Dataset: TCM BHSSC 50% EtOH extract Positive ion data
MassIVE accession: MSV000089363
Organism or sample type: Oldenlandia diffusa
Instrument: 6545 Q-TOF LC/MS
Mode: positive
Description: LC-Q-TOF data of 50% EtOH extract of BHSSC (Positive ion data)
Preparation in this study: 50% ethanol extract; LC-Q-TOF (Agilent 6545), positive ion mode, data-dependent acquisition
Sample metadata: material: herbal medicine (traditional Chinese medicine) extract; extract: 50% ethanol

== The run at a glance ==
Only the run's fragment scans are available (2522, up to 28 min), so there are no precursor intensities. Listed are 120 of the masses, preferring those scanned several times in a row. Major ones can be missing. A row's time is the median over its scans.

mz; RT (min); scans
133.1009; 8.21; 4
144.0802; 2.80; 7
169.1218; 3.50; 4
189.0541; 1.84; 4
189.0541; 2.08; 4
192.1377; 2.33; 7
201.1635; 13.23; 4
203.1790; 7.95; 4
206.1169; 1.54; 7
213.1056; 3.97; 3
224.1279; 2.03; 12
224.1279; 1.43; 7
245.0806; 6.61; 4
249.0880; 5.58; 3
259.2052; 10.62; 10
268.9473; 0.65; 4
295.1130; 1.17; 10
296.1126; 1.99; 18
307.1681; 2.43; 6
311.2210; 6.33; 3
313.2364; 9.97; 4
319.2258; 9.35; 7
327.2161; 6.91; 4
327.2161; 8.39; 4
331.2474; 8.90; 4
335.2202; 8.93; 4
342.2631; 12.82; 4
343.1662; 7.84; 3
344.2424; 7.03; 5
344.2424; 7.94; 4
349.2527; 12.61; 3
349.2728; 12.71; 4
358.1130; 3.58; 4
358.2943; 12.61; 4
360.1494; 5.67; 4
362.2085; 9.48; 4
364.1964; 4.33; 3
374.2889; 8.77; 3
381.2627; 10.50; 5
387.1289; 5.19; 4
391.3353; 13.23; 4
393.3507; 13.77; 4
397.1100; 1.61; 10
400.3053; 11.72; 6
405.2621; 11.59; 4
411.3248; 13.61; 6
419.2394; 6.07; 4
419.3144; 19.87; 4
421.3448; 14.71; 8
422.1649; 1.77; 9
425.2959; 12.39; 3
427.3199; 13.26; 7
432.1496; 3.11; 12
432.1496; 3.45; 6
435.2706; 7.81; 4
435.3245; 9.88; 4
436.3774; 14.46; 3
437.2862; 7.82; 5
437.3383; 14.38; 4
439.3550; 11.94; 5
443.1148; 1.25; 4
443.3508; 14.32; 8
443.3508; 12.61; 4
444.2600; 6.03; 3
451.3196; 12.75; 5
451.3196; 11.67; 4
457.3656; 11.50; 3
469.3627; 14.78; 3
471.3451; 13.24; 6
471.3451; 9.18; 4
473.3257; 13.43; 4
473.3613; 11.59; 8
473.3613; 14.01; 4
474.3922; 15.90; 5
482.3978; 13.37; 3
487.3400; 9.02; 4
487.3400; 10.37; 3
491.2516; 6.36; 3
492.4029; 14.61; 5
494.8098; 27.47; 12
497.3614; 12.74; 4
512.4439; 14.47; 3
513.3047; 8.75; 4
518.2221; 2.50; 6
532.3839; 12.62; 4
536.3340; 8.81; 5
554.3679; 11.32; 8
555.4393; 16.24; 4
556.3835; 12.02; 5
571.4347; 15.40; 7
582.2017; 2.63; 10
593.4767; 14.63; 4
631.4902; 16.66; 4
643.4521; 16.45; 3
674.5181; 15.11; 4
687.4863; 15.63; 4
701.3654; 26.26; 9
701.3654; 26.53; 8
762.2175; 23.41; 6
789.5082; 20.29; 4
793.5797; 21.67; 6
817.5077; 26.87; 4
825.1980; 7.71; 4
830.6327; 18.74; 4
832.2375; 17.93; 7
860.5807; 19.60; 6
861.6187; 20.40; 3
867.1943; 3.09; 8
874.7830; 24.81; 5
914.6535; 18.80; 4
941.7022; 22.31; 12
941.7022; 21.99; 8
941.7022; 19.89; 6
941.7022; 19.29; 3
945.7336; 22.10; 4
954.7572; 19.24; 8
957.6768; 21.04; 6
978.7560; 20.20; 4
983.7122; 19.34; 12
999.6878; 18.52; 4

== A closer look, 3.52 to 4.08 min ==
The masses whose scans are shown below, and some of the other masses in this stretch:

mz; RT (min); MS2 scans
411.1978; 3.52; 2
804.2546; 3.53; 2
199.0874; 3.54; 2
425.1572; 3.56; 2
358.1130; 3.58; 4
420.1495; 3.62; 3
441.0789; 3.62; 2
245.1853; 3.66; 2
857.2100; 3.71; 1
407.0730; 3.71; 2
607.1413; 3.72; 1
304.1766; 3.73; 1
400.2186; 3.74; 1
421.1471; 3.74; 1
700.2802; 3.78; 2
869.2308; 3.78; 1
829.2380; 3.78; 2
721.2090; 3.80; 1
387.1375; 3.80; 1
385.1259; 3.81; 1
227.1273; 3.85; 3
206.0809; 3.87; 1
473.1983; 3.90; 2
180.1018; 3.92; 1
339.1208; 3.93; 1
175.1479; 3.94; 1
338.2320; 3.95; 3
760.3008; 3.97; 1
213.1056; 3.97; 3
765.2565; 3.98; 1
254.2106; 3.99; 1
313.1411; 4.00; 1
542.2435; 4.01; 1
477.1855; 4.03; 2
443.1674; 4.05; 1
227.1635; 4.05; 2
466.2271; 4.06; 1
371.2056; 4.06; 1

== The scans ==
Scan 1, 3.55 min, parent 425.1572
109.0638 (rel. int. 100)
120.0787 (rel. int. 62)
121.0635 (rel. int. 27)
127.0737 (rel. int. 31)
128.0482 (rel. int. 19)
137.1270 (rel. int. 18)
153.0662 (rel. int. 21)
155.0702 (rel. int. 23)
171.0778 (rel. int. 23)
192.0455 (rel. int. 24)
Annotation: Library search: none. No confident formula.

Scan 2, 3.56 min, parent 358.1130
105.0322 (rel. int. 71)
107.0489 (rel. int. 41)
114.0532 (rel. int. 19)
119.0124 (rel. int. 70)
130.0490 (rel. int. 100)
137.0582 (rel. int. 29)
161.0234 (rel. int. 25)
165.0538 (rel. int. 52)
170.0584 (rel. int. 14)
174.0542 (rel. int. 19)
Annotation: Likely formula C15H19NO9 ([M+H]+, ion C15H20NO9+).
Peak assignments:
- m/z 105.0322 C7H5O+
- m/z 107.0489 C7H7O+
- m/z 114.0532 C5H8NO2+
- m/z 130.0490 C5H8NO3+
- m/z 137.0582 C8H9O2+
- m/z 161.0234 C9H5O3+
- m/z 165.0538 C9H9O3+
- m/z 170.0584 C11H8NO+
- m/z 174.0542 C10H8NO2+

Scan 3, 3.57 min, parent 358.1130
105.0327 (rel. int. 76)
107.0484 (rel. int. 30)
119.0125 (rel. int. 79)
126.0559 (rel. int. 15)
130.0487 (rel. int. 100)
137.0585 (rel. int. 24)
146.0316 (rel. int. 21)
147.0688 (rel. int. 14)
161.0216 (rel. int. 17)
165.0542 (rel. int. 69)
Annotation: Likely formula C15H19NO9 ([M+H]+, ion C15H20NO9+).
Peak assignments:
- m/z 105.0327 C7H5O+
- m/z 107.0484 C7H7O+
- m/z 126.0559 C6H8NO2+
- m/z 130.0487 C5H8NO3+
- m/z 137.0585 C8H9O2+
- m/z 161.0216 C9H5O3+
- m/z 165.0542 C9H9O3+

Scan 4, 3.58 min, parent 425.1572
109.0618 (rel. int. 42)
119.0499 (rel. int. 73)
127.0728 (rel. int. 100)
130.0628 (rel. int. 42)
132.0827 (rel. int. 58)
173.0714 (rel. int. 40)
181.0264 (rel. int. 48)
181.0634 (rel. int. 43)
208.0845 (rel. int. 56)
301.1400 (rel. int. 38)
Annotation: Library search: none. No confident formula.

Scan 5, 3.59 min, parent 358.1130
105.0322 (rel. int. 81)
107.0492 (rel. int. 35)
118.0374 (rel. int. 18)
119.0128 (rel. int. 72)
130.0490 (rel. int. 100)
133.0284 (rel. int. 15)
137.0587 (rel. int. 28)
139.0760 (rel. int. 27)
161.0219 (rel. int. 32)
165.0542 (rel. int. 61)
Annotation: Likely formula C15H19NO9 ([M+H]+, ion C15H20NO9+).
Peak assignments:
- m/z 105.0322 C7H5O+
- m/z 107.0492 C7H7O+
- m/z 130.0490 C5H8NO3+
- m/z 133.0284 C8H5O2+
- m/z 137.0587 C8H9O2+
- m/z 139.0760 C8H11O2+
- m/z 161.0219 C9H5O3+
- m/z 165.0542 C9H9O3+

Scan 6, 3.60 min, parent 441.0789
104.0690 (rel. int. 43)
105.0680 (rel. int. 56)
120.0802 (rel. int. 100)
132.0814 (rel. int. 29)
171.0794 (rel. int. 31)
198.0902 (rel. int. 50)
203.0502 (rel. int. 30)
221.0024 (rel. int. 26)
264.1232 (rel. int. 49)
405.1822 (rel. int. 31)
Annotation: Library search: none. No confident formula. Small ions: 132.0814 C9H10N+, 120.0802 C8H10N+, 104.0690 C4H10NO2+. Often a marker: 120.0802 (phenylalanine immonium); isomers are possible.

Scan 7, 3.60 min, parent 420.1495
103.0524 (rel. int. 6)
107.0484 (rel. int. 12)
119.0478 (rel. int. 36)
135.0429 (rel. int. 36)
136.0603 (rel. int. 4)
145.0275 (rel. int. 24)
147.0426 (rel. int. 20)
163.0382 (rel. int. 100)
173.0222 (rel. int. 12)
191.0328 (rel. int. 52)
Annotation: Tentatively Apodanthoside (Not validated), COC(=O)C1=COC(OC2OC(CO)C(O)C(O)C2O)C2C(C(=O)O)C=CC12 or a related isomer (C17H22O11, [M+NH4]+).
Peak assignments:
- m/z 107.0484 C7H7O+
- m/z 119.0478 C8H7O+
- m/z 135.0429 C8H7O2+
- m/z 145.0275 C9H5O2+
- m/z 147.0426 C9H7O2+
- m/z 163.0382 C9H7O3+
- m/z 191.0328 C10H7O4+

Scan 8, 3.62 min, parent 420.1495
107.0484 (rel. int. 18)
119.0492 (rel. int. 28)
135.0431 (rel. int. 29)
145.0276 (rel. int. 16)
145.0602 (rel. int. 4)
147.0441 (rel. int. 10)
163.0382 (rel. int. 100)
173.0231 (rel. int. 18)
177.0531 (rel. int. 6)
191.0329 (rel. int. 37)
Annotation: Tentatively Apodanthoside (Not validated), COC(=O)C1=COC(OC2OC(CO)C(O)C(O)C2O)C2C(C(=O)O)C=CC12 or a related isomer (C17H22O11, [M+NH4]+).
Peak assignments:
- m/z 107.0484 C7H7O+
- m/z 119.0492 C8H7O+
- m/z 135.0431 C8H7O2+
- m/z 145.0276 C9H5O2+
- m/z 147.0441 C9H7O2+
- m/z 163.0382 C9H7O3+
- m/z 177.0531 C10H9O3+
- m/z 191.0329 C10H7O4+

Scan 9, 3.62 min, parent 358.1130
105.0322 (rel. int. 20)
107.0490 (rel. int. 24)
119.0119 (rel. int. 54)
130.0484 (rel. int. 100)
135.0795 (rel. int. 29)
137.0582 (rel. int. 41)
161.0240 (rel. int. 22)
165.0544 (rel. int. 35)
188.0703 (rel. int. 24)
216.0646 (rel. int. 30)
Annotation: Likely formula C15H19NO9 ([M+H]+, ion C15H20NO9+). This scan alone may not settle the call.
Peak assignments:
- m/z 105.0322 C7H5O+
- m/z 107.0490 C7H7O+
- m/z 130.0484 C5H8NO3+
- m/z 135.0795 C9H11O+
- m/z 137.0582 C8H9O2+
- m/z 161.0240 C9H5O3+
- m/z 165.0544 C9H9O3+
- m/z 188.0703 C11H10NO2+
- m/z 216.0646 C12H10NO3+

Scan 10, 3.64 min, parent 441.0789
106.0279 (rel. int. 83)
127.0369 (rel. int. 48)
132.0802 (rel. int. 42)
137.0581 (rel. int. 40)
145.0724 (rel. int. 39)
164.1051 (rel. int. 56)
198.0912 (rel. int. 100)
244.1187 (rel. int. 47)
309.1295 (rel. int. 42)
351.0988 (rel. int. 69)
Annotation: Comes out with scan 7, and together they fit one molecule, C17H22O11, as [M+NH4]+ there and [M+K]+ here. That would make the ion C17H22KO11+.

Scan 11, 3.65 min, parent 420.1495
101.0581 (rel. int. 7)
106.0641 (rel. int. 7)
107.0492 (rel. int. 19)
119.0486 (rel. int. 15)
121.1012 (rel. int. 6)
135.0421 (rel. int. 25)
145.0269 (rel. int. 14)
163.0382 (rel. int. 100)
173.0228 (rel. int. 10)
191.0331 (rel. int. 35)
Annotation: Tentatively Apodanthoside (Not validated), COC(=O)C1=COC(OC2OC(CO)C(O)C(O)C2O)C2C(C(=O)O)C=CC12 or a related isomer (C17H22O11, [M+NH4]+).
Peak assignments:
- m/z 101.0581 C5H9O2+
- m/z 107.0492 C7H7O+
- m/z 119.0486 C8H7O+
- m/z 145.0269 C9H5O2+
- m/z 163.0382 C9H7O3+
- m/z 191.0331 C10H7O4+

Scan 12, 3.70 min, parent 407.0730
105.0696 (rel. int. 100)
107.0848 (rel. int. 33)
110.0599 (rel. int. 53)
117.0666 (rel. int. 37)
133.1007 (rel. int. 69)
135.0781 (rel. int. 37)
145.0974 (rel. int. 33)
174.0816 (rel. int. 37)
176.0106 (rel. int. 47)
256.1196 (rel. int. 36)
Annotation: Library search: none. Formula candidates: C18H19N2O5S2+, score 0.12. Small ions: 105.0696 C8H9+.

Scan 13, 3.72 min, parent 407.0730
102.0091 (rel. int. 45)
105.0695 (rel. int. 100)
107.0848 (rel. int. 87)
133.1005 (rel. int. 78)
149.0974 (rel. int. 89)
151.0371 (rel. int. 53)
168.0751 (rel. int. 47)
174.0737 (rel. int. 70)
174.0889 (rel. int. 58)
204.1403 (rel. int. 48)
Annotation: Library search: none. No confident formula. Small ions: 105.0695 C8H9+.

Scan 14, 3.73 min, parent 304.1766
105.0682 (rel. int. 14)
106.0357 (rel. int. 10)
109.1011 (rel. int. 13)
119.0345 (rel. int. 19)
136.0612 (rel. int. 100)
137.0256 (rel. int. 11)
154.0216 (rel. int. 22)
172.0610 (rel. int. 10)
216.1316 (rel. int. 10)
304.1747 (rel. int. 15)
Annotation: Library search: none. Formula candidates: C14H26NO6+, score 0.33. Small ions: 109.1011 C8H13+.

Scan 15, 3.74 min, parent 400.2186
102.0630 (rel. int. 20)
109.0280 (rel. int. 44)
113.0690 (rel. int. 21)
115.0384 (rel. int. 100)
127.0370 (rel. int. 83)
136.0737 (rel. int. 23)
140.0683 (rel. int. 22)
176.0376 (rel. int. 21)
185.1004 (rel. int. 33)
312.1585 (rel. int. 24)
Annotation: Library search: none. No confident formula. Small ions: 115.0384 C5H7O3+.

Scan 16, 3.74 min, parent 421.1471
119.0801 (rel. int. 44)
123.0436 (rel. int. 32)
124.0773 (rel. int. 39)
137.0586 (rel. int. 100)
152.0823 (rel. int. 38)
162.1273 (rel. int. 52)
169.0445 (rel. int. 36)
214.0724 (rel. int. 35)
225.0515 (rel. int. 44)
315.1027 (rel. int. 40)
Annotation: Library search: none. No confident formula. Small ions: 162.1273 C11H16N+, 119.0801 C4H11N2O2+.

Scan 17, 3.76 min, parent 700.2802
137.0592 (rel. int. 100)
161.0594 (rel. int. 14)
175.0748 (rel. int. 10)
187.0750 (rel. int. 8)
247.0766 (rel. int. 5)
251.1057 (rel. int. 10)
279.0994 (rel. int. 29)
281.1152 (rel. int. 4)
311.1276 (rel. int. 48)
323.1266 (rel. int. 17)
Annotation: Tentatively COc1cc(C2Oc3c(OC)cc(C=CCOC4OC(CO)C(O)C(O)C4O)cc3C2CO)ccc1OC1OC(CO)C(O)C(O)C1O or a related isomer (C32H42O16, [M+NH4]+).
Peak assignments:
- m/z 137.0592 C8H9O2+
- m/z 161.0594 C10H9O2+
- m/z 175.0748 C11H11O2+
- m/z 187.0750 C12H11O2+
- m/z 247.0766 C17H11O2+
- m/z 251.1057 C17H15O2+
- m/z 279.0994 C18H15O3+
- m/z 281.1152 C18H17O3+
- m/z 311.1276 C19H19O4+
- m/z 323.1266 C20H19O4+

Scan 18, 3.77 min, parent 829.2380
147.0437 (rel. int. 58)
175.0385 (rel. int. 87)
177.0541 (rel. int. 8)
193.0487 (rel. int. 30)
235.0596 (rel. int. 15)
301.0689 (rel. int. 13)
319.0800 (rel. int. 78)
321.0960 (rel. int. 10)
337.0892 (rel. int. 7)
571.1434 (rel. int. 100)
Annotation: Tentatively CC(=O)OCC1=CC(O)C2C(C(=O)OC3C(OC4OC=C5C(=O)OC6C=C(COC(C)=O)C4C56)OC(CO)C(O)C3O)=COC(OC3OC(CO)C(O)C(O)C3O)C12 or a related isomer (C36H44O22, [M+H]+).
Peak assignments:
- m/z 147.0437 C9H7O2+
- m/z 175.0385 C10H7O3+
- m/z 177.0541 C10H9O3+
- m/z 193.0487 C10H9O4+
- m/z 235.0596 C12H11O5+
- m/z 301.0689 C16H13O6+
- m/z 319.0800 C16H15O7+
- m/z 321.0960 C16H17O7+
- m/z 337.0892 C16H17O8+
Possible structures for C36H44O22 [M+H]+ (probability):
- CC(=O)OCC1=CC(O)C2C(C(=O)OC3C(OC4OC=C5C(=O)OC6C=C(COC(C)=O)C4C56)OC(CO)C(O)C3O)=COC(OC3OC(CO)C(O)C(O)C3O)C12: 0.18
- CC(=O)OCC1=CC(O)C2C(C(=O)OCC3OC(OC4OC=C5C(=O)OC6C=C(COC(C)=O)C4C56)C(O)C(O)C3O)=COC(OC3OC(CO)C(O)C(O)C3O)C12: 0.18
- other: 0.64

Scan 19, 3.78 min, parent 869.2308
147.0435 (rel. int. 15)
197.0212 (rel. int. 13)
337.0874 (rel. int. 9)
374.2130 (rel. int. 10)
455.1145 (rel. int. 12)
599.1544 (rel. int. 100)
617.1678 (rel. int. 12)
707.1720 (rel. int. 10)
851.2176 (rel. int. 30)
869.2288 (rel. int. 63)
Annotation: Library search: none. No confident formula. Losses from the precursor: H2O to 851.2176, C6H10O5 to 707.1720.

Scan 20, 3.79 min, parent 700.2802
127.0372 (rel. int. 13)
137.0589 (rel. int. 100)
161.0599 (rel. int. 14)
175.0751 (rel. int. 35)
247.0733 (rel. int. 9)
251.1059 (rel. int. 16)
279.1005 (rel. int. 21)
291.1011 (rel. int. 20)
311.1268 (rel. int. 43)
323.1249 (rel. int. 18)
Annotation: Tentatively COc1cc(C2Oc3c(OC)cc(C=CCOC4OC(CO)C(O)C(O)C4O)cc3C2CO)ccc1OC1OC(CO)C(O)C(O)C1O or a related isomer (C32H42O16, [M+NH4]+). Likely class: 2-arylbenzofuran flavonoids.
Peak assignments:
- m/z 127.0372 C6H7O3+
- m/z 137.0589 C8H9O2+
- m/z 161.0599 C10H9O2+
- m/z 175.0751 C11H11O2+
- m/z 247.0733 C17H11O2+
- m/z 251.1059 C17H15O2+
- m/z 279.1005 C18H15O3+
- m/z 291.1011 C19H15O3+
- m/z 311.1268 C19H19O4+
- m/z 323.1249 C20H19O4+

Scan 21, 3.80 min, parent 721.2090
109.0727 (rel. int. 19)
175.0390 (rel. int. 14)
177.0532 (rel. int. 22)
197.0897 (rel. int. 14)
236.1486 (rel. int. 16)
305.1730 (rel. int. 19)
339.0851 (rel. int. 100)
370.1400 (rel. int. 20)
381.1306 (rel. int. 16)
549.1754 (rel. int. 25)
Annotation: Elutes with scan 17, and the two masses fit one molecule, C32H42O16, as [M+NH4]+ there and [M+K]+ here. Tentatively COc1cc(C2Oc3c(OC)cc(C=CCOC4OC(CO)C(O)C(O)C4O)cc3C2CO)ccc1OC1OC(CO)C(O)C(O)C1O or a related isomer (C32H42O16, [M+K]+). Another ion of the same compound would help confirm this.
Peak assignments:
- m/z 175.0390 C10H7O3+
- m/z 177.0532 C10H9O3+
- m/z 305.1730 C18H25O4+

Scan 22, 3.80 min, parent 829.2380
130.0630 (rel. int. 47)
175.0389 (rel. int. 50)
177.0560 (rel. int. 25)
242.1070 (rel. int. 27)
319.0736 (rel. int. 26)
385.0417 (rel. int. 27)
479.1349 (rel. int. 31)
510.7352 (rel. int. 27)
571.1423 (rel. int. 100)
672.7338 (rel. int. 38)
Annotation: Likely formula C36H44O22 ([M+H]+, ion C36H45O22+). This scan alone may not settle the call.
Peak assignments:
- m/z 175.0389 C10H7O3+
- m/z 571.1423 C28H27O13+
Possible structures for C36H44O22 [M+H]+ (probability):
- CC(=O)OCC1=CC(O)C2C(C(=O)OC3C(OC4OC=C5C(=O)OC6C=C(COC(C)=O)C4C56)OC(CO)C(O)C3O)=COC(OC3OC(CO)C(O)C(O)C3O)C12: 0.27
- CC(=O)OCC1=CC(O)C2C(C(=O)OCC3OC(OC4OC=C5C(=O)OC6C=C(COC(C)=O)C4C56)C(O)C(O)C3O)=COC(OC3OC(CO)C(O)C(O)C3O)C12: 0.17
- other: 0.56

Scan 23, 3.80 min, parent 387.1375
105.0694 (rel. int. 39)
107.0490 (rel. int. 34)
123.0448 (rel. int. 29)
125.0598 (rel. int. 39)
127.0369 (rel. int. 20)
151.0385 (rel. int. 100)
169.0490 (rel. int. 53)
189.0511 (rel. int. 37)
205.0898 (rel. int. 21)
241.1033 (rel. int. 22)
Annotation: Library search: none. Formula candidates: C14H24N2NaO9+, score 0.12. Small ions: 105.0694 C8H9+.

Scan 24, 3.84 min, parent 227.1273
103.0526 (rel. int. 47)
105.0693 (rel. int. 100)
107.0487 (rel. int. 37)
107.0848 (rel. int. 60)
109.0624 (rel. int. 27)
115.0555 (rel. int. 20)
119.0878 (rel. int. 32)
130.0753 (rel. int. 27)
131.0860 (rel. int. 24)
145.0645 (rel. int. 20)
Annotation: Likely formula C12H18O4 ([M+H]+, ion C12H19O4+).
Peak assignments:
- m/z 103.0526 C8H7+
- m/z 105.0693 C8H9+
- m/z 107.0487 C7H7O+
- m/z 107.0848 C8H11+
- m/z 131.0860 C10H11+
- m/z 145.0645 C10H9O+
Possible structures for C12H18O4 [M+H]+ (probability):
- 12-hydroxyjasmonic acid, O=C(O)CC1CCC(=O)C1CC=CCCO: 0.04
- CC1(O)CC2C3COC(O3)C3(C)OC1CC23: 0.04
- acremine A, CC(C)(O)C=CC1=CC(=O)C(C)(O)CC1O: 0.03
- other: 0.89

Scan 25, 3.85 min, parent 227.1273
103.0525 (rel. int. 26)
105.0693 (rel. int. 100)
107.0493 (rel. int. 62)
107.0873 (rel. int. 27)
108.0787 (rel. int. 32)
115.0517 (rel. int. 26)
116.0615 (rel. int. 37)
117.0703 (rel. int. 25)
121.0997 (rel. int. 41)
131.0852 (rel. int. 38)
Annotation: Likely formula C12H18O4 ([M+H]+, ion C12H19O4+).
Peak assignments:
- m/z 103.0525 C8H7+
- m/z 105.0693 C8H9+
- m/z 107.0493 C7H7O+
- m/z 117.0703 C9H9+
- m/z 131.0852 C10H11+

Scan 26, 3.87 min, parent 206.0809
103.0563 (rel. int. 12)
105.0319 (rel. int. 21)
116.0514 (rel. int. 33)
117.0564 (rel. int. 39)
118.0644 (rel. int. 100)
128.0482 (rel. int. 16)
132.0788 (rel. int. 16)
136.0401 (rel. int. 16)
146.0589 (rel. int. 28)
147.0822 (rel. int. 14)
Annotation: Likely formula C11H11NO3 ([M+H]+, ion C11H12NO3+).
Peak assignments:
- m/z 105.0319 C7H5O+
- m/z 118.0644 C8H8N+ (loss of C3H4O3)
- m/z 128.0482 C9H6N+ (loss of C2H6O3)
- m/z 136.0401 C7H6NO2+ (loss of C4H6O)
- m/z 146.0589 C9H8NO+ (loss of C2H4O2)

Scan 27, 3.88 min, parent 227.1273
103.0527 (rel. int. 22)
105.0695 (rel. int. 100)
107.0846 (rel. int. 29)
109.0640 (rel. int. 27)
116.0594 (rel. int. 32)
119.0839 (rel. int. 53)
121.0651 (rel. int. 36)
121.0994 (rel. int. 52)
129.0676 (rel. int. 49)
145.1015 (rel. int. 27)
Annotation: Likely formula C12H18O4 ([M+H]+, ion C12H19O4+).
Peak assignments:
- m/z 103.0527 C8H7+
- m/z 105.0695 C8H9+
- m/z 107.0846 C8H11+
- m/z 109.0640 C7H9O+
- m/z 119.0839 C9H11+
- m/z 121.0651 C8H9O+
- m/z 145.1015 C11H13+

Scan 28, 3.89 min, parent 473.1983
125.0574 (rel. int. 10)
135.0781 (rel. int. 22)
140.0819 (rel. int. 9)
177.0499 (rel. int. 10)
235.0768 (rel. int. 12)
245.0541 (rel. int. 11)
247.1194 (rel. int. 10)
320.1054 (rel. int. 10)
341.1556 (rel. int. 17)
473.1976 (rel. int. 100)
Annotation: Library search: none. No confident formula. Losses from the precursor: C5H8O4 to 341.1556.

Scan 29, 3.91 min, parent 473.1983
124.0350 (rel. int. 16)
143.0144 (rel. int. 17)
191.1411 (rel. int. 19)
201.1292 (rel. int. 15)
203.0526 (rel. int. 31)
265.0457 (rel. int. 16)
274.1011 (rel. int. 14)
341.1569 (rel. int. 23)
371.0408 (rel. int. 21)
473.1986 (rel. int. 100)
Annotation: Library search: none. No confident formula. Losses from the precursor: C5H8O4 to 341.1569.

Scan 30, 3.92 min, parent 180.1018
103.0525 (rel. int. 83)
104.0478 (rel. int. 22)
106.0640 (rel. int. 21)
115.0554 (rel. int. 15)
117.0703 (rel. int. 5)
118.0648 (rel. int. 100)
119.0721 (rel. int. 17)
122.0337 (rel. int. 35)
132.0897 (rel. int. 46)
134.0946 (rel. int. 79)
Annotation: Likely formula C10H13NO2 ([M+H]+, ion C10H14NO2+).
Peak assignments:
- m/z 103.0525 C8H7+ (loss of C2H7NO2)
- m/z 104.0478 C7H6N+ (loss of C3H8O2)
- m/z 106.0640 C7H8N+ (loss of C3H6O2)
- m/z 117.0703 C9H9+ (loss of CH5NO2)
- m/z 118.0648 C8H8N+ (loss of C2H6O2)
- m/z 134.0946 C9H12N+ (loss of CH2O2)
Possible structures for C10H13NO2 [M+H]+ (probability):
- N-Methylphenylalanine, CNC(Cc1ccccc1)C(=O)O: 0.45
- fusaric acid, CCCCc1ccc(C(=O)O)nc1: 0.10
- other: 0.45

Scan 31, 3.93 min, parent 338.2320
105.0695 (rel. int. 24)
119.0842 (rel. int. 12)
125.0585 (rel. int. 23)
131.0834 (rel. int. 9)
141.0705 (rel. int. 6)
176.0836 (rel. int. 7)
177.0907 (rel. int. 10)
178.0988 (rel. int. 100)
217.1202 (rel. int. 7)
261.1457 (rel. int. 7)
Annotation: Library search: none. Formula candidates: C19H32NO4+, score 0.73. Under C19H32NO4+: assigned product ions: 261.1457 C16H21O3+, 177.0907 C11H13O2+, 141.0705 C11H9+, 125.0585 C7H9O2+, 119.0842 C9H11+, 105.0695 C8H9+.

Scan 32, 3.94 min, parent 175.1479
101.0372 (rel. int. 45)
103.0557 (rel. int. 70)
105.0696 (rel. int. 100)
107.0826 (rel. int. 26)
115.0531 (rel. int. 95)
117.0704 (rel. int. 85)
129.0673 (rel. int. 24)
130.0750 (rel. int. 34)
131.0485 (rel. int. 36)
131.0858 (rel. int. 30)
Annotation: Best ion formula, uncertain: C13H19+.

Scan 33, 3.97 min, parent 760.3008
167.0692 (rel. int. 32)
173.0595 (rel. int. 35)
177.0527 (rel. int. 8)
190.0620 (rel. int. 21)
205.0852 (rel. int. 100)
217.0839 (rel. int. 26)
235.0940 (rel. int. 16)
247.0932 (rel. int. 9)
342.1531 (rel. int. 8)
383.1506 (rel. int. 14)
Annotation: Level 3: C34H46O18 | [M+NH4]+ | Eleutheroside E or isomer | C12COC(c3cc(OC)c(OC4OC(CO)C(O)C(O)C4O)c(OC)c3)C1COC2c1cc(OC)c(OC2OC(CO)C(O)C(O)C2O)c(OC)c1.
Peak assignments:
- m/z 167.0692 C9H11O3+
- m/z 173.0595 C11H9O2+
- m/z 205.0852 C12H13O3+
- m/z 217.0839 C13H13O3+
- m/z 235.0940 C13H15O4+

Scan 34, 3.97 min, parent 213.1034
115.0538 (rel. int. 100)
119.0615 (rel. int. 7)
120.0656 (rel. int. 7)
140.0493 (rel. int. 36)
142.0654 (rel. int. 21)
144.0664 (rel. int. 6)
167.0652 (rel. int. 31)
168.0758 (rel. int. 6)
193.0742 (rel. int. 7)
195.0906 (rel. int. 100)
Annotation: Likely formula C13H12N2O ([M+H]+, ion C13H13N2O+).
Peak assignments:
- m/z 115.0538 C9H7+ (loss of C4H6N2O)
- m/z 140.0493 C10H6N+ (loss of C3H7NO)
- m/z 142.0654 C10H8N+ (loss of C3H5NO)
- m/z 195.0906 C13H11N2+ (loss of H2O)
Possible structures for C13H12N2O [M+H]+ (probability):
- Cordysinin C, CC(O)c1nccc2c1[nH]c1ccccc12: 0.49
- 2-(9H-beta-Carbolin-1-yl)ethanol, OCCc1nccc2c1[nH]c1ccccc12: 0.07
- 2-(1H-perimidin-2-yl)ethanol, OCCC1=Nc2cccc3cccc(c23)N1: 0.06
- 1-(1H-perimidin-2-yl)ethanol, CC(O)C1=Nc2cccc3cccc(c23)N1: 0.05
- other: 0.33

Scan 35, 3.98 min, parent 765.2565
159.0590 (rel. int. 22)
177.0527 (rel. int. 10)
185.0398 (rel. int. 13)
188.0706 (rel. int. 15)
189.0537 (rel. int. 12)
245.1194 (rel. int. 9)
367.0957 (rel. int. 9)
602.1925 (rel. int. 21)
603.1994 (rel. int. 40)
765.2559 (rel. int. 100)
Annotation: Comes out with scan 33, and together they fit one molecule, C34H46O18, as [M+NH4]+ there and [M+Na]+ here. Tentatively Eleutheroside E, COc1cc(C2OCC3C(c4cc(OC)c(OC5OC(CO)C(O)C(O)C5O)c(OC)c4)OCC23)cc(OC)c1OC1OC(CO)C(O)C(O)C1O or a related isomer (C34H46O18, [M+Na]+).
Peak assignments:
- m/z 185.0398 C6H10NaO5+
- m/z 189.0537 C11H9O3+
- m/z 603.1994 C28H36NaO13+
- m/z 765.2559 C34H46NaO18+ precursor

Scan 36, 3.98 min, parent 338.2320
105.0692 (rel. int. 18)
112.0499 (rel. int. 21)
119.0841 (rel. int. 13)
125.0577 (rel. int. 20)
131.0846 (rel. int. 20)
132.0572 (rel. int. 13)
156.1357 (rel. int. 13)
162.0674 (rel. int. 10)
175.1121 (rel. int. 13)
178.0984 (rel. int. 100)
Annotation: Best ion formula, uncertain: C19H32NO4+.
Peak assignments:
- m/z 105.0692 C8H9+
- m/z 119.0841 C9H11+
- m/z 131.0846 C10H11+
- m/z 175.1121 C12H15O+

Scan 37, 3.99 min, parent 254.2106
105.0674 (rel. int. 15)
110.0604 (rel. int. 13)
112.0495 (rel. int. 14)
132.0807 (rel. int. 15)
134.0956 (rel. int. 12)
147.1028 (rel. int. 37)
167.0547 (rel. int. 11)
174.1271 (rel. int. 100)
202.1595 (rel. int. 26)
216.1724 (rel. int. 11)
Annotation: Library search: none. Formula candidates: C15H28NO2+, score 0.44.

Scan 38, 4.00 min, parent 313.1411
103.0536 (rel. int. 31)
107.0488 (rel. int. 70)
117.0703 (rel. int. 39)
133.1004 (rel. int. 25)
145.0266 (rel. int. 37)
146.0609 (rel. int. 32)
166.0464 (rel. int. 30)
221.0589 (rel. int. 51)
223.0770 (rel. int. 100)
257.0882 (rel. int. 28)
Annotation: Best ion formula, uncertain: C17H22NaO4+. Another ion of the same compound would help confirm this.

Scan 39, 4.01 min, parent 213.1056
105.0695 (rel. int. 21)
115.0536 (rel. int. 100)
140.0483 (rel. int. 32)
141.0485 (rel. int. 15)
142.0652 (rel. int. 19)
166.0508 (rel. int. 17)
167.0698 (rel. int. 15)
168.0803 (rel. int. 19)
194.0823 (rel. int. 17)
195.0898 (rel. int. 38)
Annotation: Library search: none. No confident formula. Small ions: 105.0695 C8H9+.

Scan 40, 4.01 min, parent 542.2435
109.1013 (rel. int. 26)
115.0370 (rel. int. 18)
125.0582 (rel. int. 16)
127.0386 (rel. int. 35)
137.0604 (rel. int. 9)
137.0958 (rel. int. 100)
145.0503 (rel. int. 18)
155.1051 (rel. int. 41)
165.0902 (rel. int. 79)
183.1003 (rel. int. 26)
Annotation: Best ion formula, uncertain: C22H40NO14+.
Peak assignments:
- m/z 109.1013 C8H13+
- m/z 125.0582 C7H9O2+
- m/z 127.0386 C6H7O3+
- m/z 137.0604 C8H9O2+
- m/z 137.0958 C9H13O+
- m/z 145.0503 C6H9O4+
- m/z 155.1051 C9H15O2+
- m/z 165.0902 C10H13O2+
- m/z 183.1003 C10H15O3+

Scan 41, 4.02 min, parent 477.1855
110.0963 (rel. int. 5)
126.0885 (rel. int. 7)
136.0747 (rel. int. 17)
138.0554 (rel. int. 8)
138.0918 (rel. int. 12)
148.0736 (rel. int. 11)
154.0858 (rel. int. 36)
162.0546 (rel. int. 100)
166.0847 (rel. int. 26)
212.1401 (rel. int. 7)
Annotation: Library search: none. No confident formula. Small ions: 138.0918 C8H12NO+, 138.0554 C7H8NO2+, 110.0963 C7H12N+.

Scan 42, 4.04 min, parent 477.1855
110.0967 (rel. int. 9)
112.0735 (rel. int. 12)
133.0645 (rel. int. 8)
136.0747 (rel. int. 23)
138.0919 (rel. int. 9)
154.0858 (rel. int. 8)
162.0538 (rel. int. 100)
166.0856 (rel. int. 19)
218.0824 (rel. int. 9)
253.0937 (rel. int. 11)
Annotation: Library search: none. No confident formula. Small ions: 138.0919 C8H12NO+, 110.0967 C7H12N+.

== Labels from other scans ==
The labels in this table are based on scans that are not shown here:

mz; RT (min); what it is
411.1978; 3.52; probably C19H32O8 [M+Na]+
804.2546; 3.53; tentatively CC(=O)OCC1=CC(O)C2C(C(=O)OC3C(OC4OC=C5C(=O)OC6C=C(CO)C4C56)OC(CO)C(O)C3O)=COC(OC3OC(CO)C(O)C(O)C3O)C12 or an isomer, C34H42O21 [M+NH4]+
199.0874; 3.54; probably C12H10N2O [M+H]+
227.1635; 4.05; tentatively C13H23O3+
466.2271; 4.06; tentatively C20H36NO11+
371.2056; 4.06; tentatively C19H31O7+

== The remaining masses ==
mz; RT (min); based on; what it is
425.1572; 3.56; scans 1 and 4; unlabelled
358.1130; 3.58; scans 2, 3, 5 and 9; probably C15H19NO9 [M+H]+
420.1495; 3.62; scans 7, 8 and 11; tentatively Apodanthoside (Not validated) or an isomer, C17H22O11 [M+NH4]+
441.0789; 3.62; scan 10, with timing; probably [M+K]+ of the molecule that gives 420.1495 (tentatively Apodanthoside (Not validated) or an isomer)
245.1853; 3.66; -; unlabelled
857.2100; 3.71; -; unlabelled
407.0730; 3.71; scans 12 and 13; unlabelled
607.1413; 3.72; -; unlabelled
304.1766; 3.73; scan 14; unlabelled
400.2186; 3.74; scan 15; unlabelled
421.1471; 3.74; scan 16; unlabelled
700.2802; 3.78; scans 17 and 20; tentatively COc1cc(C2Oc3c(OC)cc(C=CCOC4OC(CO)C(O)C(O)C4O)cc3C2CO)ccc1OC1OC(CO)C(O)C(O)C1O or an isomer, C32H42O16 [M+NH4]+
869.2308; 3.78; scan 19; unlabelled
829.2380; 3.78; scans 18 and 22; tentatively CC(=O)OCC1=CC(O)C2C(C(=O)OC3C(OC4OC=C5C(=O)OC6C=C(COC(C)=O)C4C56)OC(CO)C(O)C3O)=COC(OC3OC(CO)C(O)C(O)C3O)C12 or an isomer, C36H44O22 [M+H]+
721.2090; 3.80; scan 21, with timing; probably [M+K]+ of the molecule that gives 700.2802 (C32H42O16)
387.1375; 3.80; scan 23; unlabelled
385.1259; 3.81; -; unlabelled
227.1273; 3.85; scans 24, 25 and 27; probably C12H18O4 [M+H]+
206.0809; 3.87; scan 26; probably C11H11NO3 [M+H]+
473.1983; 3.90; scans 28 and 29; unlabelled
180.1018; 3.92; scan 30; probably C10H13NO2 [M+H]+
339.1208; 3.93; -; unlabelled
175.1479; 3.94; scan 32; tentatively C13H19+
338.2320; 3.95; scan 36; tentatively C19H32NO4+
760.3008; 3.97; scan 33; tentatively Eleutheroside E or an isomer, C34H46O18 [M+NH4]+
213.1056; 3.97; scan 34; probably C13H12N2O [M+H]+
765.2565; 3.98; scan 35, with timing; probably [M+Na]+ of the molecule that gives 760.3008 (tentatively Eleutheroside E or an isomer)
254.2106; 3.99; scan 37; unlabelled
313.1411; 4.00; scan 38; tentatively C17H22NaO4+
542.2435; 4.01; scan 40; tentatively C22H40NO14+
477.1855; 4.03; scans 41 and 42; unlabelled
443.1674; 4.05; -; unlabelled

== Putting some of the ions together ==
- At 3.62 min, 2 masses probably come from one molecule, tentatively Apodanthoside (Not validated) or an isomer (C17H22O11): 420.1495 [M+NH4]+ and 441.0789 [M+K]+.
- At 3.78 min, 2 masses probably come from one molecule, tentatively COc1cc(C2Oc3c(OC)cc(C=CCOC4OC(CO)C(O)C(O)C4O)cc3C2CO)ccc1OC1OC(CO)C(O)C(O)C1O or an isomer (C32H42O16): 700.2802 [M+NH4]+ and 721.2090 [M+K]+.
- At 3.97 min, 2 masses probably come from one molecule, tentatively Eleutheroside E or an isomer (C34H46O18): 760.3008 [M+NH4]+ and 765.2565 [M+Na]+.